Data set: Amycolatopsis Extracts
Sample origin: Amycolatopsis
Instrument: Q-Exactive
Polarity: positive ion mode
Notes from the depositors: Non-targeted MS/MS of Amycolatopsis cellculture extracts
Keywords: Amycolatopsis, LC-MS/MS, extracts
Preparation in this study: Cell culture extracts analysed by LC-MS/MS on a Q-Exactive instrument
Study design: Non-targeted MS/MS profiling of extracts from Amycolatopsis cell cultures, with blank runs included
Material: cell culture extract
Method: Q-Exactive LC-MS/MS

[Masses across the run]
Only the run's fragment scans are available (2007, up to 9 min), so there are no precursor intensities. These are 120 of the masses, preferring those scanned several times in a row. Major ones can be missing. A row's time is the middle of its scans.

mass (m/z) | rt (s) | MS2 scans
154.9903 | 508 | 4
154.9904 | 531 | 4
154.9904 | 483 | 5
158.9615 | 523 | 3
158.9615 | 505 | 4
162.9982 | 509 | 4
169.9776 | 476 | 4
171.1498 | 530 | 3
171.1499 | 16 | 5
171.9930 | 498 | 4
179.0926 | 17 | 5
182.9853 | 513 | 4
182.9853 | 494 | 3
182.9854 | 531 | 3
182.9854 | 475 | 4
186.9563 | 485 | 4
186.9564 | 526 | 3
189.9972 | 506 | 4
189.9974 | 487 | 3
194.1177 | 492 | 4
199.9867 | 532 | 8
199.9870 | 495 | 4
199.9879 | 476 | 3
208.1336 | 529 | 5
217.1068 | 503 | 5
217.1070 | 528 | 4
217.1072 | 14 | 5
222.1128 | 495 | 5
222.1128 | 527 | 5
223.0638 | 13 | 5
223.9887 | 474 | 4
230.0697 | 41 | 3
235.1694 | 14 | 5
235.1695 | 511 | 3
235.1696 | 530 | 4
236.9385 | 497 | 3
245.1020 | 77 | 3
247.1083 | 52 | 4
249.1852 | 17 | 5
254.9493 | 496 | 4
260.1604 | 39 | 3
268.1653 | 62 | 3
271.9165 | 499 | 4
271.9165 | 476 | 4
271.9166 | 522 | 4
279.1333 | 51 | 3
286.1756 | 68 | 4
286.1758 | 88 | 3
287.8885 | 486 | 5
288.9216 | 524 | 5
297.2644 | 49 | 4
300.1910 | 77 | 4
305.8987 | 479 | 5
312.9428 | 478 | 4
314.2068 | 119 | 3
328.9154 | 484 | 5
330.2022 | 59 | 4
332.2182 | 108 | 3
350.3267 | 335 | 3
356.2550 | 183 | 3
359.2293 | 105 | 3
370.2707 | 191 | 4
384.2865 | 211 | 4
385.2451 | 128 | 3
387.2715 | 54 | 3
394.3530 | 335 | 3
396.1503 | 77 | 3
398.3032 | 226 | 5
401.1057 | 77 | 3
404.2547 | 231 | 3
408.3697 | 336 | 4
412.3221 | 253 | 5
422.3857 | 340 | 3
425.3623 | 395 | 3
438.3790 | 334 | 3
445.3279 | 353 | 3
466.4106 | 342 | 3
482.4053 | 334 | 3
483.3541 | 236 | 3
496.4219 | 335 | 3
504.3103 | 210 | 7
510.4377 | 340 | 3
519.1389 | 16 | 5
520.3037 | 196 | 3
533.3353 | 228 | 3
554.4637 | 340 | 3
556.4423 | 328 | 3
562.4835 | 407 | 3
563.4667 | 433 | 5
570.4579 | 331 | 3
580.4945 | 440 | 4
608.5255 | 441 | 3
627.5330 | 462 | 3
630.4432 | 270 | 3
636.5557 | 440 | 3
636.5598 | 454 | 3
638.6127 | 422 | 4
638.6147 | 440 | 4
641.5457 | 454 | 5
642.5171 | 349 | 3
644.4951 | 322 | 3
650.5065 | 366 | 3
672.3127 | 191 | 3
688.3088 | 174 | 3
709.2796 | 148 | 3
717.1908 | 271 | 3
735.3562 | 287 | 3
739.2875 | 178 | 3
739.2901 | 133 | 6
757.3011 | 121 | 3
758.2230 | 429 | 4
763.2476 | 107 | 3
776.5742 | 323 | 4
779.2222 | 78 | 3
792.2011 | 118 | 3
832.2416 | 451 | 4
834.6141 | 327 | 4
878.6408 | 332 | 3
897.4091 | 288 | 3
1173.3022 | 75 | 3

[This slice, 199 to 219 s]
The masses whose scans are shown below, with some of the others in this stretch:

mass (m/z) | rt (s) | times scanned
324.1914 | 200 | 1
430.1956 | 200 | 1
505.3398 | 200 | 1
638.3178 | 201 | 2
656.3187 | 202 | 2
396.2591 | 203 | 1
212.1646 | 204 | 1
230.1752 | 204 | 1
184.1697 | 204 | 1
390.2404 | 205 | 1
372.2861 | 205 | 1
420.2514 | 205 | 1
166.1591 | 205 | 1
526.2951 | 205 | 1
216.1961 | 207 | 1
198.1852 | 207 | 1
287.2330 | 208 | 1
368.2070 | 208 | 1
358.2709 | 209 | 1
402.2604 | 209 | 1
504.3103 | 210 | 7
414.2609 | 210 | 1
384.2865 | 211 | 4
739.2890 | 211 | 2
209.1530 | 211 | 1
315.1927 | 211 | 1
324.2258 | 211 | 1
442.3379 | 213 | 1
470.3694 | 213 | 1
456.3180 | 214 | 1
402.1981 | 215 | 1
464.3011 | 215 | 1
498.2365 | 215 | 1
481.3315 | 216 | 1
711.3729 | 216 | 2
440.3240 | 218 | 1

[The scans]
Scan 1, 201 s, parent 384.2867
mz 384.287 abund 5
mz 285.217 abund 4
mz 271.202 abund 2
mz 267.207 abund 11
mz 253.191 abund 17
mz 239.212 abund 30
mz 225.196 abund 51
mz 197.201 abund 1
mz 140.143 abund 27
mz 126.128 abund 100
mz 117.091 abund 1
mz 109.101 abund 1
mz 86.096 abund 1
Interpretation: Ion C20H38N3O4+, likely [M+H]+ of C20H37N3O4; structure open. Likely class: Carboxylic acids and derivatives.
Peak formulas, by exact mass:
126.128 = C8H16N+
140.143 = C9H18N+
225.196 = C13H25N2O+
239.212 = C14H27N2O+
253.191 = C14H25N2O2+
267.207 = C15H27N2O2+
384.287 = C20H38N3O4+ precursor

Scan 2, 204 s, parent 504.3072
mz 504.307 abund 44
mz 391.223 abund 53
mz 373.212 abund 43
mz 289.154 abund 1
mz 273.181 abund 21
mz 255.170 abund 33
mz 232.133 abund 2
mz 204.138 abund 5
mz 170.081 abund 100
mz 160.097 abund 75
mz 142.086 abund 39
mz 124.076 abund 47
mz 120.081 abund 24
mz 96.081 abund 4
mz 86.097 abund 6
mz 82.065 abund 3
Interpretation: Ion C27H42N3O6+, likely [M+H]+ of C27H41N3O6; structure open.
Peak formulas, by exact mass:
86.097 = C5H12N+
120.081 = C8H10N+
124.076 = C7H10NO+
142.086 = C7H12NO2+
160.097 = C7H14NO3+
170.081 = C8H12NO3+
204.138 = C13H18NO+
255.170 = C13H23N2O3+
273.181 = C13H25N2O4+
373.212 = C21H29N2O4+
391.223 = C21H31N2O5+
504.307 = C27H42N3O6+ precursor

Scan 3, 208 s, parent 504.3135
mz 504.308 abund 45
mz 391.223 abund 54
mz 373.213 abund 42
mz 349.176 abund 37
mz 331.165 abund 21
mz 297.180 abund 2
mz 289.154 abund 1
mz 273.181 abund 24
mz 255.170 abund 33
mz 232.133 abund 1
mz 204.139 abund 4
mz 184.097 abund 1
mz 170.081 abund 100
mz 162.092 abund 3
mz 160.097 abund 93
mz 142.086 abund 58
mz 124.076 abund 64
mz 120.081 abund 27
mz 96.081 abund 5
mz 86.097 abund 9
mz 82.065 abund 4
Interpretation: Low-mass fragments fit 120.081 C8H10N+, 96.081 C6H10N+, 86.097 C5H12N+. Formula: undetermined. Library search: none.

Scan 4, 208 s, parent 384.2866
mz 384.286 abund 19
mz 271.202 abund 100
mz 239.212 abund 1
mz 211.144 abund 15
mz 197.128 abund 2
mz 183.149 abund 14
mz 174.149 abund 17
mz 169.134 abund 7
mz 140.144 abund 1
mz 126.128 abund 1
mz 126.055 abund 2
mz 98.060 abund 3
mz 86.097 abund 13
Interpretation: Ion C20H38N3O4+, likely [M+H]+ of C20H37N3O4; structure open.
Peak formulas, by exact mass:
86.097 = C5H12N+
169.134 = C9H17N2O+
174.149 = C9H20NO2+
183.149 = C10H19N2O+
211.144 = C11H19N2O2+
271.202 = C14H27N2O3+
384.286 = C20H38N3O4+ precursor

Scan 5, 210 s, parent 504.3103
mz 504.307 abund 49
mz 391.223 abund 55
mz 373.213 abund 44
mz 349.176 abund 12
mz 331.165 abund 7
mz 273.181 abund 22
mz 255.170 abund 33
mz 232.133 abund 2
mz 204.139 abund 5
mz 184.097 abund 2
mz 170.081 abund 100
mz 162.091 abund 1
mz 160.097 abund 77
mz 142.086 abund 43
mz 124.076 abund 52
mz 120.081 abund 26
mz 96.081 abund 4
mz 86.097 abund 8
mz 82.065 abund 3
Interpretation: Ion C27H42N3O6+, likely [M+H]+ of C27H41N3O6; structure open.
Peak formulas, by exact mass:
86.097 = C5H12N+
96.081 = C6H10N+
120.081 = C8H10N+
124.076 = C7H10NO+
142.086 = C7H12NO2+
160.097 = C7H14NO3+
170.081 = C8H12NO3+
204.139 = C13H18NO+
255.170 = C13H23N2O3+
273.181 = C13H25N2O4+
331.165 = C18H23N2O4+
349.176 = C18H25N2O5+
373.213 = C21H29N2O4+
391.223 = C21H31N2O5+
504.307 = C27H42N3O6+ precursor

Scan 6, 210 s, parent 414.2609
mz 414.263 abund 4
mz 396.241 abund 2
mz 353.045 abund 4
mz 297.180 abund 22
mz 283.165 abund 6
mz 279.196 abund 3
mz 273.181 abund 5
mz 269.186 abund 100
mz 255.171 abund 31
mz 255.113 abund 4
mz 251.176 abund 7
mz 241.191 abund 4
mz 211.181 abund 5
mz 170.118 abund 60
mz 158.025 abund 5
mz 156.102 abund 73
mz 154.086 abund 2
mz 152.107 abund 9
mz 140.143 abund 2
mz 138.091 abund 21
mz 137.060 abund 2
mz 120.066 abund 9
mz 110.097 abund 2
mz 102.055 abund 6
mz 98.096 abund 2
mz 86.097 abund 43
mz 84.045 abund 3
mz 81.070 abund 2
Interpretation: Best ion formula, uncertain: C20H36N3O6+.
Possible structures for C20H35N3O6 [M+H]+ (probability):
CC(=O)NC(CC(C)C)C(=O)NC(CC(C)C)C(=O)NC1CCOC1OC(C)=O 12%
CC=C(C)C(=O)OC(C)C(N)C(=O)NC(CC(C)C)C(=O)NC(C(=O)O)C(C)C (in silico) 3%
not listed 85%
Peak formulas, by exact mass:
86.097 = C5H12N+
102.055 = C4H8NO2+
120.066 = C4H10NO3+
138.091 = C8H12NO+
152.107 = C9H14NO+
156.102 = C8H14NO2+
170.118 = C9H16NO2+
211.181 = C12H23N2O+
241.191 = C13H25N2O2+
251.176 = C14H23N2O2+
255.171 = C13H23N2O3+
269.186 = C14H25N2O3+
273.181 = C13H25N2O4+
283.165 = C14H23N2O4+
297.180 = C15H25N2O4+
414.263 = C20H36N3O6+ precursor

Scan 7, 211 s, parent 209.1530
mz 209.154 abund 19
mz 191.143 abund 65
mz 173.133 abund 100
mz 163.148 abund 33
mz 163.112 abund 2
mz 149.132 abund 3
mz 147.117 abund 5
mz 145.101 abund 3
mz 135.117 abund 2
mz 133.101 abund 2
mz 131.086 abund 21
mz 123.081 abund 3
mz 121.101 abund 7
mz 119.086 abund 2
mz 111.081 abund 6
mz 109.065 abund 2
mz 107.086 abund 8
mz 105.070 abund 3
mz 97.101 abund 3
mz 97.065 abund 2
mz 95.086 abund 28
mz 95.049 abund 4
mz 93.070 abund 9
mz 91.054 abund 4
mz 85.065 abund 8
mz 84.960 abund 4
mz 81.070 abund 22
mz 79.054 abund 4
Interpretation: The ion is C13H21O2+.
Peak formulas, by exact mass:
81.070 = C6H9+
85.065 = C5H9O+
93.070 = C7H9+
95.086 = C7H11+
107.086 = C8H11+
111.081 = C7H11O+ (C6H10O lost)
121.101 = C9H13+ (C4H8O2 lost)
131.086 = C10H11+
147.117 = C11H15+ (C2H6O2 lost)
163.148 = C12H19+ (CH2O2 lost)
173.133 = C13H17+ (2 H2O lost)
191.143 = C13H19O+ (H2O lost)
209.154 = C13H21O2+ precursor

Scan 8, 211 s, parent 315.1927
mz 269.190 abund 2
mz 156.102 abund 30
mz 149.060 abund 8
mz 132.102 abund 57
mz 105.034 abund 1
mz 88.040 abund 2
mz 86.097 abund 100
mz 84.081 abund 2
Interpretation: Ion C15H27N2O5+, likely [M+H]+ of C15H26N2O5; structure open.
Peak formulas, by exact mass:
86.097 = C5H12N+
132.102 = C6H14NO2+
149.060 = C9H9O2+
156.102 = C8H14NO2+

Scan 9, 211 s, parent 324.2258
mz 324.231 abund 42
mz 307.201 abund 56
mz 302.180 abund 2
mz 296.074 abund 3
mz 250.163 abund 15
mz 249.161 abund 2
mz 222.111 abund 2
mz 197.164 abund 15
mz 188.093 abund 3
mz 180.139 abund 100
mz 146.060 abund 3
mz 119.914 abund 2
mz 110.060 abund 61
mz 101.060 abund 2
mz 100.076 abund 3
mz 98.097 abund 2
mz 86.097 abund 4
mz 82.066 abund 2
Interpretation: The ion is C17H30N3O3+.
Peak formulas, by exact mass:
86.097 = C5H12N+
110.060 = C6H8NO+
180.139 = C11H18NO+
197.164 = C11H21N2O+
307.201 = C17H27N2O3+ (NH3 lost)
324.231 = C17H30N3O3+ precursor

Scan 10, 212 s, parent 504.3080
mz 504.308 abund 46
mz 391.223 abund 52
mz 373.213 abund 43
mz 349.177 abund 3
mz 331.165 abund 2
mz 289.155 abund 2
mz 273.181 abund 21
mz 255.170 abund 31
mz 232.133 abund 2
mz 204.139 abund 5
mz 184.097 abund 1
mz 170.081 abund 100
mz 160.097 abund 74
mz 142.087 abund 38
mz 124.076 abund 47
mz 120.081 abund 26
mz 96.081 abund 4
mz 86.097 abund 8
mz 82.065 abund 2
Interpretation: Ion C27H42N3O6+, likely [M+H]+ of C27H41N3O6; structure open.
Peak formulas, by exact mass:
86.097 = C5H12N+
120.081 = C8H10N+
124.076 = C7H10NO+
142.087 = C7H12NO2+
160.097 = C7H14NO3+
170.081 = C8H12NO3+
204.139 = C13H18NO+
255.170 = C13H23N2O3+
273.181 = C13H25N2O4+
373.213 = C21H29N2O4+
391.223 = C21H31N2O5+
504.308 = C27H42N3O6+ precursor

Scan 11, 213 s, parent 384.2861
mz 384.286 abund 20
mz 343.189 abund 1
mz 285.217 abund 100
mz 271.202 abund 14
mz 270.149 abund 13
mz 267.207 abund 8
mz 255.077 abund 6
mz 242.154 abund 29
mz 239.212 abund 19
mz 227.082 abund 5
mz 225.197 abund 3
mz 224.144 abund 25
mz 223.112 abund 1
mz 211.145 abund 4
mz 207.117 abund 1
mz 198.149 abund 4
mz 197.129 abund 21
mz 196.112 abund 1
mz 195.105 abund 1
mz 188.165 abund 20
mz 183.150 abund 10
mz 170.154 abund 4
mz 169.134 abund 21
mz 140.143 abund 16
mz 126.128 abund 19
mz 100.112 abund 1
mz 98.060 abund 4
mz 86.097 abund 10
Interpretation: Best ion formula, uncertain: C20H38N3O4+.
Peak formulas, by exact mass:
86.097 = C5H12N+
126.128 = C8H16N+
140.143 = C9H18N+
169.134 = C9H17N2O+
170.154 = C10H20NO+
183.150 = C10H19N2O+
188.165 = C10H22NO2+
197.129 = C10H17N2O2+
211.145 = C11H19N2O2+
239.212 = C14H27N2O+
267.207 = C15H27N2O2+
271.202 = C14H27N2O3+
285.217 = C15H29N2O3+ (C5H9NO lost)
384.286 = C20H38N3O4+ precursor

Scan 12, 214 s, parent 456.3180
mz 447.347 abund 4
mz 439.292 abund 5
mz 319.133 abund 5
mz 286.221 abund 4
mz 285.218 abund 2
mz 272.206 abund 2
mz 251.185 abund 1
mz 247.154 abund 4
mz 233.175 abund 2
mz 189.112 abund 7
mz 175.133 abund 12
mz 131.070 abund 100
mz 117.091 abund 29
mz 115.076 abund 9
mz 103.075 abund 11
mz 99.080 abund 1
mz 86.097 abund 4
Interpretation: Ion C21H46NO9+, likely [M+NH4]+ of C21H42O9; structure open. Likely class: Organooxygen compounds.
Possible structures for C21H42O9 [M+NH4]+ (probability):
CC(O)COC(C)COC(C)COC(C)COC(C)COC(C)COC(C)C(=O)O (in silico) 19%
CC(O)COC(C)COC(C)COC(C)COC(C)COC(C)COCCC(=O)O 8%
not listed 73%
Peak formulas, by exact mass:
103.075 = C5H11O2+
115.076 = C6H11O2+
117.091 = C6H13O2+
131.070 = C6H11O3+
175.133 = C9H19O3+
189.112 = C9H17O4+
439.292 = C21H43O9+ (NH3 lost)

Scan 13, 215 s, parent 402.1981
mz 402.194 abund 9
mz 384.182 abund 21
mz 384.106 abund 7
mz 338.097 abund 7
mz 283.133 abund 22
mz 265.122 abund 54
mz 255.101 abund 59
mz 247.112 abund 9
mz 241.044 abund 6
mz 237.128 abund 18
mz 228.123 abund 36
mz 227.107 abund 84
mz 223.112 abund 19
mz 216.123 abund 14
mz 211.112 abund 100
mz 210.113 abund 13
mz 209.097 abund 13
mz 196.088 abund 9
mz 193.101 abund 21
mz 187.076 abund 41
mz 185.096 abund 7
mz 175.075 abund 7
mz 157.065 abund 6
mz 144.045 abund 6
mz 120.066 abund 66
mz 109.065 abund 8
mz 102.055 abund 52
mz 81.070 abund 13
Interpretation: Low-mass fragments fit 120.066 C4H10NO3+, 102.055 C4H8NO2+, 81.070 C6H9+. Formula: undetermined. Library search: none.

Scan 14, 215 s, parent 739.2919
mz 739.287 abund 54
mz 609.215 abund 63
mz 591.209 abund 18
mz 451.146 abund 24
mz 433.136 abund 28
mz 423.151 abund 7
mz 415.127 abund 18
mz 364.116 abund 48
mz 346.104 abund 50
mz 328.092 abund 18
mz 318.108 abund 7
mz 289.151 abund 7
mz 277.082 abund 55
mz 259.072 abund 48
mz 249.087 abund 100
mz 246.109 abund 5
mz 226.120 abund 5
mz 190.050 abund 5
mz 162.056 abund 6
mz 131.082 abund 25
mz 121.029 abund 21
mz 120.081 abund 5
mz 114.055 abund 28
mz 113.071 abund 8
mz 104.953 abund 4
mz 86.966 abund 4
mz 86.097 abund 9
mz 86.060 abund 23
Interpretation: [M+H]+ of C30H42N8O14; a weak lead is Amychelin, O=CN(O)CCCC(NC(=O)C(CO)NC(=O)C(CO)NC(=O)C(CO)NC(=O)C1COC(c2ccccc2O)=N1)C(=O)NC1CCCN(O)C1=O or something close to it. Likely class: Carboxylic acids and derivatives.
Possible structures for C30H42N8O14 [M+H]+ (probability):
Amychelin, O=CN(O)CCCC(NC(=O)C(CO)NC(=O)C(CO)NC(=O)C(CO)NC(=O)C1COC(c2ccccc2O)=N1)C(=O)NC1CCCN(O)C1=O 42%
not listed 58%
Peak formulas, by exact mass:
86.060 = C4H8NO+
86.097 = C5H12N+
113.071 = C5H9N2O+
114.055 = C5H8NO2+
120.081 = C8H10N+
121.029 = C7H5O2+
131.082 = C5H11N2O2+
162.056 = C9H8NO2+
190.050 = C10H8NO3+
226.120 = C10H16N3O3+
739.287 = C30H43N8O14+ precursor

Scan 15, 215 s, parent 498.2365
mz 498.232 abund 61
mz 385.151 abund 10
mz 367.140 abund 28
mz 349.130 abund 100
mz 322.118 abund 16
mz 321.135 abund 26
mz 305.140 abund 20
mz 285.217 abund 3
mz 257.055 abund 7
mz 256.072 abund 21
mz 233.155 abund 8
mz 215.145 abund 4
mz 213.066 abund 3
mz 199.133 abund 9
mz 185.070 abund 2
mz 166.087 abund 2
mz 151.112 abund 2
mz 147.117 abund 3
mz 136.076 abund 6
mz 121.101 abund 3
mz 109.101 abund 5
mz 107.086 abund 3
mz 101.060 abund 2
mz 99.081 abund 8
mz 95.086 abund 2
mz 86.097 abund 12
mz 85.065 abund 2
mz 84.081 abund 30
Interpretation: Low-mass fragments fit 136.076 C8H10NO+, 109.101 C8H13+, 86.097 C5H12N+, 84.081 C5H10N+. Formula: undetermined. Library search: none.

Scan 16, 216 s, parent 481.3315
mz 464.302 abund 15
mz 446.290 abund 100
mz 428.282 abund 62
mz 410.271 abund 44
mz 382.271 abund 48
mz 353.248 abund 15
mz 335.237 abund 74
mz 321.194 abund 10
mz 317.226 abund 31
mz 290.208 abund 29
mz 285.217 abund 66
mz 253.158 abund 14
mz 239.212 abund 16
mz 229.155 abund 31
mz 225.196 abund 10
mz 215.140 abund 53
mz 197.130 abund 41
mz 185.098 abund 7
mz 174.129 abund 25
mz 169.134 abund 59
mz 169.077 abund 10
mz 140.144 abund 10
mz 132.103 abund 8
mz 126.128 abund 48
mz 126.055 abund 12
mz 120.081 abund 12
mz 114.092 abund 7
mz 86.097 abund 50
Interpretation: Low-mass fragments fit 174.129 C12H16N+, 140.144 C9H18N+, 132.103 C6H14NO2+, 126.128 C8H16N+, 126.055 C6H8NO2+, 120.081 C8H10N+, 114.092 C6H12NO+, 86.097 C5H12N+. Formula: undetermined. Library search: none.

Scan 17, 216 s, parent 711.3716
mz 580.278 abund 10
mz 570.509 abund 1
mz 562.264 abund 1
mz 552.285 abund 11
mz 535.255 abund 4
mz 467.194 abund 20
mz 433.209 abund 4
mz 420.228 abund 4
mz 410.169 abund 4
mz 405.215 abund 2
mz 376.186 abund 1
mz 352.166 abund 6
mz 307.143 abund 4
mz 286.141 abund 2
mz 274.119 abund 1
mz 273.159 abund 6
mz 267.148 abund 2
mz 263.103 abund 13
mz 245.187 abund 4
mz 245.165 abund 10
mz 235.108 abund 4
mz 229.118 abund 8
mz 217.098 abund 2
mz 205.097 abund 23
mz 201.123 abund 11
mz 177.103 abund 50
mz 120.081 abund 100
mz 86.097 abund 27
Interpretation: Ion C36H51N6O9+, likely [M+H]+ of C36H50N6O9; structure open.
Peak formulas, by exact mass:
86.097 = C5H12N+
120.081 = C8H10N+
177.103 = C10H13N2O+
201.123 = C9H17N2O3+
205.097 = C11H13N2O2+
245.165 = C15H21N2O+
273.159 = C16H21N2O2+
352.166 = C20H22N3O3+
467.194 = C24H27N4O6+
535.255 = C29H35N4O6+

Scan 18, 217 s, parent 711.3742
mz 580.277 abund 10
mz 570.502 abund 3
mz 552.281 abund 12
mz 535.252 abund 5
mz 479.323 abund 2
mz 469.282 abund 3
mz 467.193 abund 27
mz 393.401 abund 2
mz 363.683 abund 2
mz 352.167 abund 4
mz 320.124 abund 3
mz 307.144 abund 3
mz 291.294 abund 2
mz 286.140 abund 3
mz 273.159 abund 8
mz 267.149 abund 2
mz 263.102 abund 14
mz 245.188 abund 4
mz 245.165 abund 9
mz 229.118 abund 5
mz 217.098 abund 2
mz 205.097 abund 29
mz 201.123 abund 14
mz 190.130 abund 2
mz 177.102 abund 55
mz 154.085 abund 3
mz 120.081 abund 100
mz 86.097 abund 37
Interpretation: Ion C36H51N6O9+, likely [M+H]+ of C36H50N6O9; structure open.
Peak formulas, by exact mass:
86.097 = C5H12N+
120.081 = C8H10N+
177.102 = C10H13N2O+
201.123 = C9H17N2O3+
205.097 = C11H13N2O2+
245.165 = C15H21N2O+
245.188 = C12H25N2O3+
352.167 = C20H22N3O3+
467.193 = C24H27N4O6+
552.281 = C29H38N5O6+
580.277 = C30H38N5O7+

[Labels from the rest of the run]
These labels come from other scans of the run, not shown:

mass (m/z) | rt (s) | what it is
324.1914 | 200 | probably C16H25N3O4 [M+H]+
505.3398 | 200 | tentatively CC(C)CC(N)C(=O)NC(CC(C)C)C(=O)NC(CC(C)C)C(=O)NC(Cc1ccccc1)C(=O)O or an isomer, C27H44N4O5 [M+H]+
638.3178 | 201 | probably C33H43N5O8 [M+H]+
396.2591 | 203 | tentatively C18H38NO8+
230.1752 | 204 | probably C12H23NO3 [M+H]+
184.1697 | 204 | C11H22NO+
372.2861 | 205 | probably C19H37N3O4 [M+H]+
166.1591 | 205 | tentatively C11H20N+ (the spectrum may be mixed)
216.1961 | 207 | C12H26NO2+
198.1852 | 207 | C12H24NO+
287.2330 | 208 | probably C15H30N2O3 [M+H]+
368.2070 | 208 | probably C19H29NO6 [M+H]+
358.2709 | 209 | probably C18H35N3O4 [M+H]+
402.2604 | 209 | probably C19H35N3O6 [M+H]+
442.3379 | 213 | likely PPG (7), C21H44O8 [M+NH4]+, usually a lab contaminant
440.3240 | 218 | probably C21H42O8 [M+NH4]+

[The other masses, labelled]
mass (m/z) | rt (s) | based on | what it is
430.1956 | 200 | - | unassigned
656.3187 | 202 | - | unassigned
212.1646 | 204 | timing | probably [M+H-H2O]+ of the molecule that gives 230.1752 (C12H23NO3)
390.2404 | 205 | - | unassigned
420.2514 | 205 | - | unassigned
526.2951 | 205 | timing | probably [M+Na]+ of the molecule that gives 504.3103 (C27H41N3O6)
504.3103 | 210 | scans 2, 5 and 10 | probably C27H41N3O6 [M+H]+
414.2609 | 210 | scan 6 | tentatively C20H36N3O6+
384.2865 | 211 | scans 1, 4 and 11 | probably C20H37N3O4 [M+H]+
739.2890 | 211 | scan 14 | tentatively Amychelin or an isomer, C30H42N8O14 [M+H]+
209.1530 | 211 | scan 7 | C13H21O2+
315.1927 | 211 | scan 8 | probably C15H26N2O5 [M+H]+
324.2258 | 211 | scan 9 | C17H30N3O3+
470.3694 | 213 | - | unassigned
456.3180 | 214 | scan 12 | probably C21H42O9 [M+NH4]+
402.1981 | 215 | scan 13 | unassigned
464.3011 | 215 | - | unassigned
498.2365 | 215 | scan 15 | unassigned
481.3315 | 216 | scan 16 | unassigned
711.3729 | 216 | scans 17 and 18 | probably C36H50N6O9 [M+H]+

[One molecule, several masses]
- At 204 s, 2 masses probably come from one molecule, C12H23NO3: 230.1752 [M+H]+ and 212.1646 [M+H-H2O]+.
- At 210 s, 2 masses probably come from one molecule, C27H41N3O6: 504.3103 [M+H]+ and 526.2951 [M+Na]+.